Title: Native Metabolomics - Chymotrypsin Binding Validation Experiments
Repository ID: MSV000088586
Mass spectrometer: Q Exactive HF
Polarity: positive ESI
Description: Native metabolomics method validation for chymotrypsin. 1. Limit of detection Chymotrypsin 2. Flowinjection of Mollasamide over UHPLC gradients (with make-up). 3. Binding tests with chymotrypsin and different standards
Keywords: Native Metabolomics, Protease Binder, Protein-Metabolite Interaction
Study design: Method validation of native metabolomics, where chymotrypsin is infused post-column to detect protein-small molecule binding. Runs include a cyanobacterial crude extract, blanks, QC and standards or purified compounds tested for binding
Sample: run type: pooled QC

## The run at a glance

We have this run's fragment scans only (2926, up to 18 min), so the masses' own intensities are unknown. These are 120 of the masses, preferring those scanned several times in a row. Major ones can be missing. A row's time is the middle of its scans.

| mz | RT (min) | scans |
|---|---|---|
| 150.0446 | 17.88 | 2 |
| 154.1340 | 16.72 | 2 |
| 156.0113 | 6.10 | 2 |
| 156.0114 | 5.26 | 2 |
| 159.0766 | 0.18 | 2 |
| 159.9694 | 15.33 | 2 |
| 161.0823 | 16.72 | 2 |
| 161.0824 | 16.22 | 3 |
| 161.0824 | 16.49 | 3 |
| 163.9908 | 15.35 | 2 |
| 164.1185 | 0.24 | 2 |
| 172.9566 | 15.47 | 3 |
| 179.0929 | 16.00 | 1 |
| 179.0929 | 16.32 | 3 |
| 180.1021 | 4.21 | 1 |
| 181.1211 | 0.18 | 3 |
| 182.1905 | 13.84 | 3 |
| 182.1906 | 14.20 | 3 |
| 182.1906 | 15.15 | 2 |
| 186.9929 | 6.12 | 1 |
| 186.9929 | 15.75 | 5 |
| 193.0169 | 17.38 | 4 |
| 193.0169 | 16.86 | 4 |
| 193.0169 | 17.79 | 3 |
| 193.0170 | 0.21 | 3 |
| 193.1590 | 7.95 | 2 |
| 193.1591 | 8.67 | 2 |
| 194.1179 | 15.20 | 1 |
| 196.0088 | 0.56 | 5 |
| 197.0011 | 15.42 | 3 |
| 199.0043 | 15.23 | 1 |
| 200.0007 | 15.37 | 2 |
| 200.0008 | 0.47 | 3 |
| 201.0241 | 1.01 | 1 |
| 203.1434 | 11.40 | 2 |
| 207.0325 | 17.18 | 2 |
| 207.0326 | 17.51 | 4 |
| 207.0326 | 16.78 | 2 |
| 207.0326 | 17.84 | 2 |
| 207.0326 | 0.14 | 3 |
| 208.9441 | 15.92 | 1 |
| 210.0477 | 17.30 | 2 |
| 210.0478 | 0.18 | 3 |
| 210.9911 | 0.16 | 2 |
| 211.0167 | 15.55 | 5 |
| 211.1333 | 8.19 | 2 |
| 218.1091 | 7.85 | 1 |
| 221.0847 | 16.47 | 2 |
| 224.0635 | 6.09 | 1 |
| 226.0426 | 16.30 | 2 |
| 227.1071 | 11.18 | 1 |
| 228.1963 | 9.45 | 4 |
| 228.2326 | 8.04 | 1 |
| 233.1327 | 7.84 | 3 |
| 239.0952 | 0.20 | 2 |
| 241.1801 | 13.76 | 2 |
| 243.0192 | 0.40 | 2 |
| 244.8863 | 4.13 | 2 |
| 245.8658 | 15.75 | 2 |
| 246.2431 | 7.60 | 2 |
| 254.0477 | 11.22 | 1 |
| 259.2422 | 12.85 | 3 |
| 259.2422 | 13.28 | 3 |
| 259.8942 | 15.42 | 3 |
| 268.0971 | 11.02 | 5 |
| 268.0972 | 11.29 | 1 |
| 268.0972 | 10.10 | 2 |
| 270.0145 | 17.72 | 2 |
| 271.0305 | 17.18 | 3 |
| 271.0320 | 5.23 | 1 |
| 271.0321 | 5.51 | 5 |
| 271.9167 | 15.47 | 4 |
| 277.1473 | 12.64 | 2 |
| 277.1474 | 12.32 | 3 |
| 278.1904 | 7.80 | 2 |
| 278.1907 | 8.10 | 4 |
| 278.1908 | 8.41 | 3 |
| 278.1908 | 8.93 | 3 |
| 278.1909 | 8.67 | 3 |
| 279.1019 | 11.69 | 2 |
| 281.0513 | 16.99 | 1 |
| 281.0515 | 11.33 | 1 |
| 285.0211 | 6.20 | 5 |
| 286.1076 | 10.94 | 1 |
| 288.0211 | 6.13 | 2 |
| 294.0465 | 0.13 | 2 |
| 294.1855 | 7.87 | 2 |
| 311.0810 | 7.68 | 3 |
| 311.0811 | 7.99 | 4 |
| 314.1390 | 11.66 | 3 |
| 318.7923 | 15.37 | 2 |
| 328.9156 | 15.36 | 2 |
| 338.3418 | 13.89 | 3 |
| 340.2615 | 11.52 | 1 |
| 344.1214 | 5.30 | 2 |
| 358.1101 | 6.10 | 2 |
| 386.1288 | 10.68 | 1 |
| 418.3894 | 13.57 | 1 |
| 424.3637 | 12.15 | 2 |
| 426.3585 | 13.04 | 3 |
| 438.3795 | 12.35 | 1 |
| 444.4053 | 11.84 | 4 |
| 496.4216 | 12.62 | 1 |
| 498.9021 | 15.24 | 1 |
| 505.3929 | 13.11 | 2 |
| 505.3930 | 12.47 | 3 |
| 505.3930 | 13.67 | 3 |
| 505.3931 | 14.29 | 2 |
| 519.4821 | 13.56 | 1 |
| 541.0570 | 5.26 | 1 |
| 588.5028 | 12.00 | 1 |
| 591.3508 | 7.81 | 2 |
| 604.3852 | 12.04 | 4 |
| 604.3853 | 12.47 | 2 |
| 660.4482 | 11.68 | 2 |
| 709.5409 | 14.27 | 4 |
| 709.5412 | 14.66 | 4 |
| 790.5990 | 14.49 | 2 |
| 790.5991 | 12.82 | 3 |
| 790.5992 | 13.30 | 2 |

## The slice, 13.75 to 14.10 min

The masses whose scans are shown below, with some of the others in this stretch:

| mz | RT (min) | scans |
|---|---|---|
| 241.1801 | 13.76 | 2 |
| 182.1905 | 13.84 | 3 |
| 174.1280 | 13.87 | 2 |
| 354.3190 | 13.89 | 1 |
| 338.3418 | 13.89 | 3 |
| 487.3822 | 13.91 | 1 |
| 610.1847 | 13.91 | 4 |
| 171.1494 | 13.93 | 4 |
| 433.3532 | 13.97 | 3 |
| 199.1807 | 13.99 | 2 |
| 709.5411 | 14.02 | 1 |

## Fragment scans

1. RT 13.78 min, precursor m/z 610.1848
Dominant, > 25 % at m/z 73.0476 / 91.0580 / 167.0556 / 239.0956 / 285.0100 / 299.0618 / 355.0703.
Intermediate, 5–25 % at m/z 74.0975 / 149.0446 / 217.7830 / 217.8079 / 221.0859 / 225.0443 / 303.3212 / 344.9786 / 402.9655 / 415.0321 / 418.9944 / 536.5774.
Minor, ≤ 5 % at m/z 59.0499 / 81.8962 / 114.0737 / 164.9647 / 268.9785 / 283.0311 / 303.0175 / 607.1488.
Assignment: Reads as siloxane background ion.

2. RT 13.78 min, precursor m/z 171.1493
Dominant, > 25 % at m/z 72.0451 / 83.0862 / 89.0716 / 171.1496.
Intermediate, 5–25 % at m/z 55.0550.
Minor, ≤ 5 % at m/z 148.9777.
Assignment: Ion C9H19N2O+, likely [M+H]+ of C9H18N2O; structure open.
Fragment ions: 55.0550 C4H7+ loss of C5H12N2O | 72.0451 C3H6NO+ loss of C6H13N | 83.0862 C6H11+ loss of C3H8N2O | 89.0716 C3H9N2O+ loss of C6H10 | 171.1496 C9H19N2O+ precursor
Structure candidates for C9H18N2O [M+H]+, most likely first: 3-Cyclohexyl-1,1-dimethylurea, CN(C)C(=O)NC1CCCCC1: 0.24 | something else: 0.76

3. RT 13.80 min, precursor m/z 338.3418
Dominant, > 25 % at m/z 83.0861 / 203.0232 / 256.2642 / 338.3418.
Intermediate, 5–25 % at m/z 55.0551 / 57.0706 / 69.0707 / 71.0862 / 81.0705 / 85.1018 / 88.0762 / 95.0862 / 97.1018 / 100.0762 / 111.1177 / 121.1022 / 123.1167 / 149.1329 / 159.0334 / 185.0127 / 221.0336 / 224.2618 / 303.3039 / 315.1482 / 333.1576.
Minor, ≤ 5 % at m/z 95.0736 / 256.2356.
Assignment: Probably FA 22:1 amide, C22H43NO, as [M+H]+.
Fragment ions: 55.0551 C4H7+ | 57.0706 C4H9+ | 69.0707 C5H9+ | 71.0862 C5H11+ | 81.0705 C6H9+ | 83.0861 C6H11+ | 85.1018 C6H13+ | 88.0762 C4H10NO+ | 95.0862 C7H11+ | 97.1018 C7H13+ | 100.0762 C5H10NO+ | 111.1177 C8H15+ | 121.1022 C9H13+ | 123.1167 C9H15+ | 149.1329 C11H17+ | 256.2642 C16H34NO+ loss of C6H10 | 338.3418 C22H44NO+ precursor

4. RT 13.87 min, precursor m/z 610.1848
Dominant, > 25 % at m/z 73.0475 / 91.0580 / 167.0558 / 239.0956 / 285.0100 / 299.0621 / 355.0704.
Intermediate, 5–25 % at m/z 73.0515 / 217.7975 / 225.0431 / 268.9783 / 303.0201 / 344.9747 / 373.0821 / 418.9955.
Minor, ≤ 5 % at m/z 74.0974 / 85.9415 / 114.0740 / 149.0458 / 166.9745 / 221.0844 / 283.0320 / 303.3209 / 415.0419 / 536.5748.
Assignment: Reads as siloxane background ion.

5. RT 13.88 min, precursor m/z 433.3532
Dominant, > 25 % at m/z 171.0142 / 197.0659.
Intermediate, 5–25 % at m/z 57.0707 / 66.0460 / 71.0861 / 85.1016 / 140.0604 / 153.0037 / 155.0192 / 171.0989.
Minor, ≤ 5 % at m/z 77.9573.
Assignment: By mass alone: 85.1016 C6H13+, 71.0861 C5H11+, 57.0707 C4H9+.

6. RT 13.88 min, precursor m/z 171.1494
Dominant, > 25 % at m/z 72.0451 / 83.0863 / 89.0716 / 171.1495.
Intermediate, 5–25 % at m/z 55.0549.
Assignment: Ion C9H19N2O+, likely [M+H]+ of C9H18N2O; structure open.
Fragment ions: 55.0549 C4H7+ loss of C5H12N2O | 72.0451 C3H6NO+ loss of C6H13N | 83.0863 C6H11+ loss of C3H8N2O | 89.0716 C3H9N2O+ loss of C6H10 | 171.1495 C9H19N2O+ precursor
Structure candidates for C9H18N2O [M+H]+, most likely first: 3-Cyclohexyl-1,1-dimethylurea, CN(C)C(=O)NC1CCCCC1: 0.24 | something else: 0.76

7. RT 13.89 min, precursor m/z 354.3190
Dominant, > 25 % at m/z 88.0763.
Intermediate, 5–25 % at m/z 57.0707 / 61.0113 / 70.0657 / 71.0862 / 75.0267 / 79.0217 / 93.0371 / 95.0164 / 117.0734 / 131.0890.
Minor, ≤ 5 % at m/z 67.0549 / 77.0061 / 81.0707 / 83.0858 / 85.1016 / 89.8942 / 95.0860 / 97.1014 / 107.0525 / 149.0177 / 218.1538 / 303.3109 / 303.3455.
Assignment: By mass alone: 88.0763 C4H10NO+, 71.0862 C5H11+, 70.0657 C4H8N+, 57.0707 C4H9+.

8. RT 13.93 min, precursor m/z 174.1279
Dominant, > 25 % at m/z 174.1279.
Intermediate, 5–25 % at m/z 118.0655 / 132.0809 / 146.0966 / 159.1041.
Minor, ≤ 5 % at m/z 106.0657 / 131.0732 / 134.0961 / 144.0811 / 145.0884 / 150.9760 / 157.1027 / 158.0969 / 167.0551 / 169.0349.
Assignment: [M+H]+ of C12H15N, probably 2,2,4-Trimethyl-1,2-dihydroquinoline, CC1=CC(C)(C)Nc2ccccc21.
Fragment ions: 106.0657 C7H8N+ loss of C5H8 | 118.0655 C8H8N+ loss of C4H8 | 131.0732 C9H9N+• | 132.0809 C9H10N+ loss of C3H6 | 134.0961 C9H12N+ loss of C3H4 | 144.0811 C10H10N+ loss of C2H6 | 145.0884 C10H11N+• | 146.0966 C10H12N+ loss of C2H4 | 157.1027 C12H13+ loss of NH3 | 158.0969 C11H12N+ loss of CH4 | 159.1041 C11H13N+• | 174.1279 C12H16N+ precursor
Structure candidates for C12H15N [M+H]+, most likely first: 2,2,4-Trimethyl-1,2-dihydroquinoline, CC1=CC(C)(C)Nc2ccccc21: 0.85 | something else: 0.15

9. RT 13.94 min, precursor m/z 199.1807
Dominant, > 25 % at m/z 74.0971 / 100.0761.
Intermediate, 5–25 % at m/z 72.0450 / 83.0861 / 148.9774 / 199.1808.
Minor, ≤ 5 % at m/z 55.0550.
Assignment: Ion C11H23N2O+, likely [M+H]+ of C11H22N2O; structure open.
Fragment ions: 72.0450 C3H6NO+ loss of C8H17N | 74.0971 C4H12N+ loss of C7H11NO | 83.0861 C6H11+ loss of C5H12N2O | 100.0761 C5H10NO+ loss of C6H13N | 199.1808 C11H23N2O+ precursor
Structure candidates for C11H22N2O [M+H]+, most likely first: 3-cyclohexyl-1,1-diethylurea, CCN(CC)C(=O)NC1CCCCC1: 0.20 | something else: 0.80

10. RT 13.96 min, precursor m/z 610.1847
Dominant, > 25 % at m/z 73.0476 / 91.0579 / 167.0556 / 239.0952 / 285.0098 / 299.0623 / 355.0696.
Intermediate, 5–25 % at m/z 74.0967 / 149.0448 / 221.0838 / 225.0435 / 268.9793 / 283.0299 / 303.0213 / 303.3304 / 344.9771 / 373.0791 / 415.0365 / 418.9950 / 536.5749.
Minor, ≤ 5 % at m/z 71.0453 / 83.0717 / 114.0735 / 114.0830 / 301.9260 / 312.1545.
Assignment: Reads as siloxane background ion.

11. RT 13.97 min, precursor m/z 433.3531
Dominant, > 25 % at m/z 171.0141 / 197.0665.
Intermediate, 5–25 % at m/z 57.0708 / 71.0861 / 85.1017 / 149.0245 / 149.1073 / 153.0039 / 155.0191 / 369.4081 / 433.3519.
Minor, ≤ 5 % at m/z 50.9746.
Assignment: By mass alone: 149.1073 C9H13N2+, 85.1017 C6H13+, 71.0861 C5H11+.

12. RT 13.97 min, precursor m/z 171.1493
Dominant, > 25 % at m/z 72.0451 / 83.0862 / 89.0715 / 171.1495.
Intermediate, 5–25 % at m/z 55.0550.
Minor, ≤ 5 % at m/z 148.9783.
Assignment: Ion C9H19N2O+, likely [M+H]+ of C9H18N2O; structure open.
Fragment ions: 55.0550 C4H7+ loss of C5H12N2O | 72.0451 C3H6NO+ loss of C6H13N | 83.0862 C6H11+ loss of C3H8N2O | 89.0715 C3H9N2O+ loss of C6H10 | 171.1495 C9H19N2O+ precursor
Structure candidates for C9H18N2O [M+H]+, most likely first: 3-Cyclohexyl-1,1-dimethylurea, CN(C)C(=O)NC1CCCCC1: 0.24 | something else: 0.76

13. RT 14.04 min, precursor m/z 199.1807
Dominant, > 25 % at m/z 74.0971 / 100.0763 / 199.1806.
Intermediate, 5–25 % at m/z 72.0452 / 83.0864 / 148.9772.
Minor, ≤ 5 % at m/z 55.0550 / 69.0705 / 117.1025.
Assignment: Ion C11H23N2O+, likely [M+H]+ of C11H22N2O; structure open.
Fragment ions: 72.0452 C3H6NO+ loss of C8H17N | 74.0971 C4H12N+ loss of C7H11NO | 83.0864 C6H11+ loss of C5H12N2O | 100.0763 C5H10NO+ loss of C6H13N | 117.1025 C5H13N2O+ loss of C6H10 | 199.1806 C11H23N2O+ precursor
Structure candidates for C11H22N2O [M+H]+, most likely first: 3-cyclohexyl-1,1-diethylurea, CCN(CC)C(=O)NC1CCCCC1: 0.20 | something else: 0.80

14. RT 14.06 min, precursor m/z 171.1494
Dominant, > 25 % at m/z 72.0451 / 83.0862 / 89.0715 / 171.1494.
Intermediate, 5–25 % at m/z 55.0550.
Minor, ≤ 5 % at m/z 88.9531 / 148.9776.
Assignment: Ion C9H19N2O+, likely [M+H]+ of C9H18N2O; structure open.
Fragment ions: 55.0550 C4H7+ loss of C5H12N2O | 72.0451 C3H6NO+ loss of C6H13N | 83.0862 C6H11+ loss of C3H8N2O | 89.0715 C3H9N2O+ loss of C6H10 | 171.1494 C9H19N2O+ precursor
Structure candidates for C9H18N2O [M+H]+, most likely first: 3-Cyclohexyl-1,1-dimethylurea, CN(C)C(=O)NC1CCCCC1: 0.24 | something else: 0.76

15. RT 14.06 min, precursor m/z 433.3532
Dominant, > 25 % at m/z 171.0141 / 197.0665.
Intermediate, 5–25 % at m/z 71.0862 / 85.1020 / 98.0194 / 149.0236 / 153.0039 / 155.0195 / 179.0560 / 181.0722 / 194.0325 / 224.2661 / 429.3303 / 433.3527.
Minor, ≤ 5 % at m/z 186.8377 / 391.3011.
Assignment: By mass alone: 85.1020 C6H13+, 71.0862 C5H11+.

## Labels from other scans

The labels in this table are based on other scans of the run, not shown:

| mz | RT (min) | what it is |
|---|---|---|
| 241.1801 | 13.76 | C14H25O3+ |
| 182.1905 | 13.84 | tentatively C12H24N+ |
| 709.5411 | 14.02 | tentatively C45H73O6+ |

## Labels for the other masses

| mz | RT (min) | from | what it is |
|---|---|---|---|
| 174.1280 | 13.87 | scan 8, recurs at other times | likely 2,2,4-Trimethyl-1,2-dihydroquinoline, C12H15N [M+H]+, usually a lab contaminant (perhaps background, or a peak's tail) |
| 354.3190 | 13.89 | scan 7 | no label |
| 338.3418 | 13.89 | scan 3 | likely FA 22:1 amide, C22H43NO [M+H]+, usually a lab contaminant |
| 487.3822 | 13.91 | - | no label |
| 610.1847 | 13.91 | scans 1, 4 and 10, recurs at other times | probably a siloxane background ion (perhaps background, or a peak's tail) |
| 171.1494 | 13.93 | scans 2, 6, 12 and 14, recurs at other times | probably C9H18N2O [M+H]+ (perhaps background, or a peak's tail) |
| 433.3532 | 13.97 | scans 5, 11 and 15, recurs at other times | no label (perhaps background, or a peak's tail) |
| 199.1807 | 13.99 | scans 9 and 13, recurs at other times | probably C11H22N2O [M+H]+ (perhaps background, or a peak's tail) |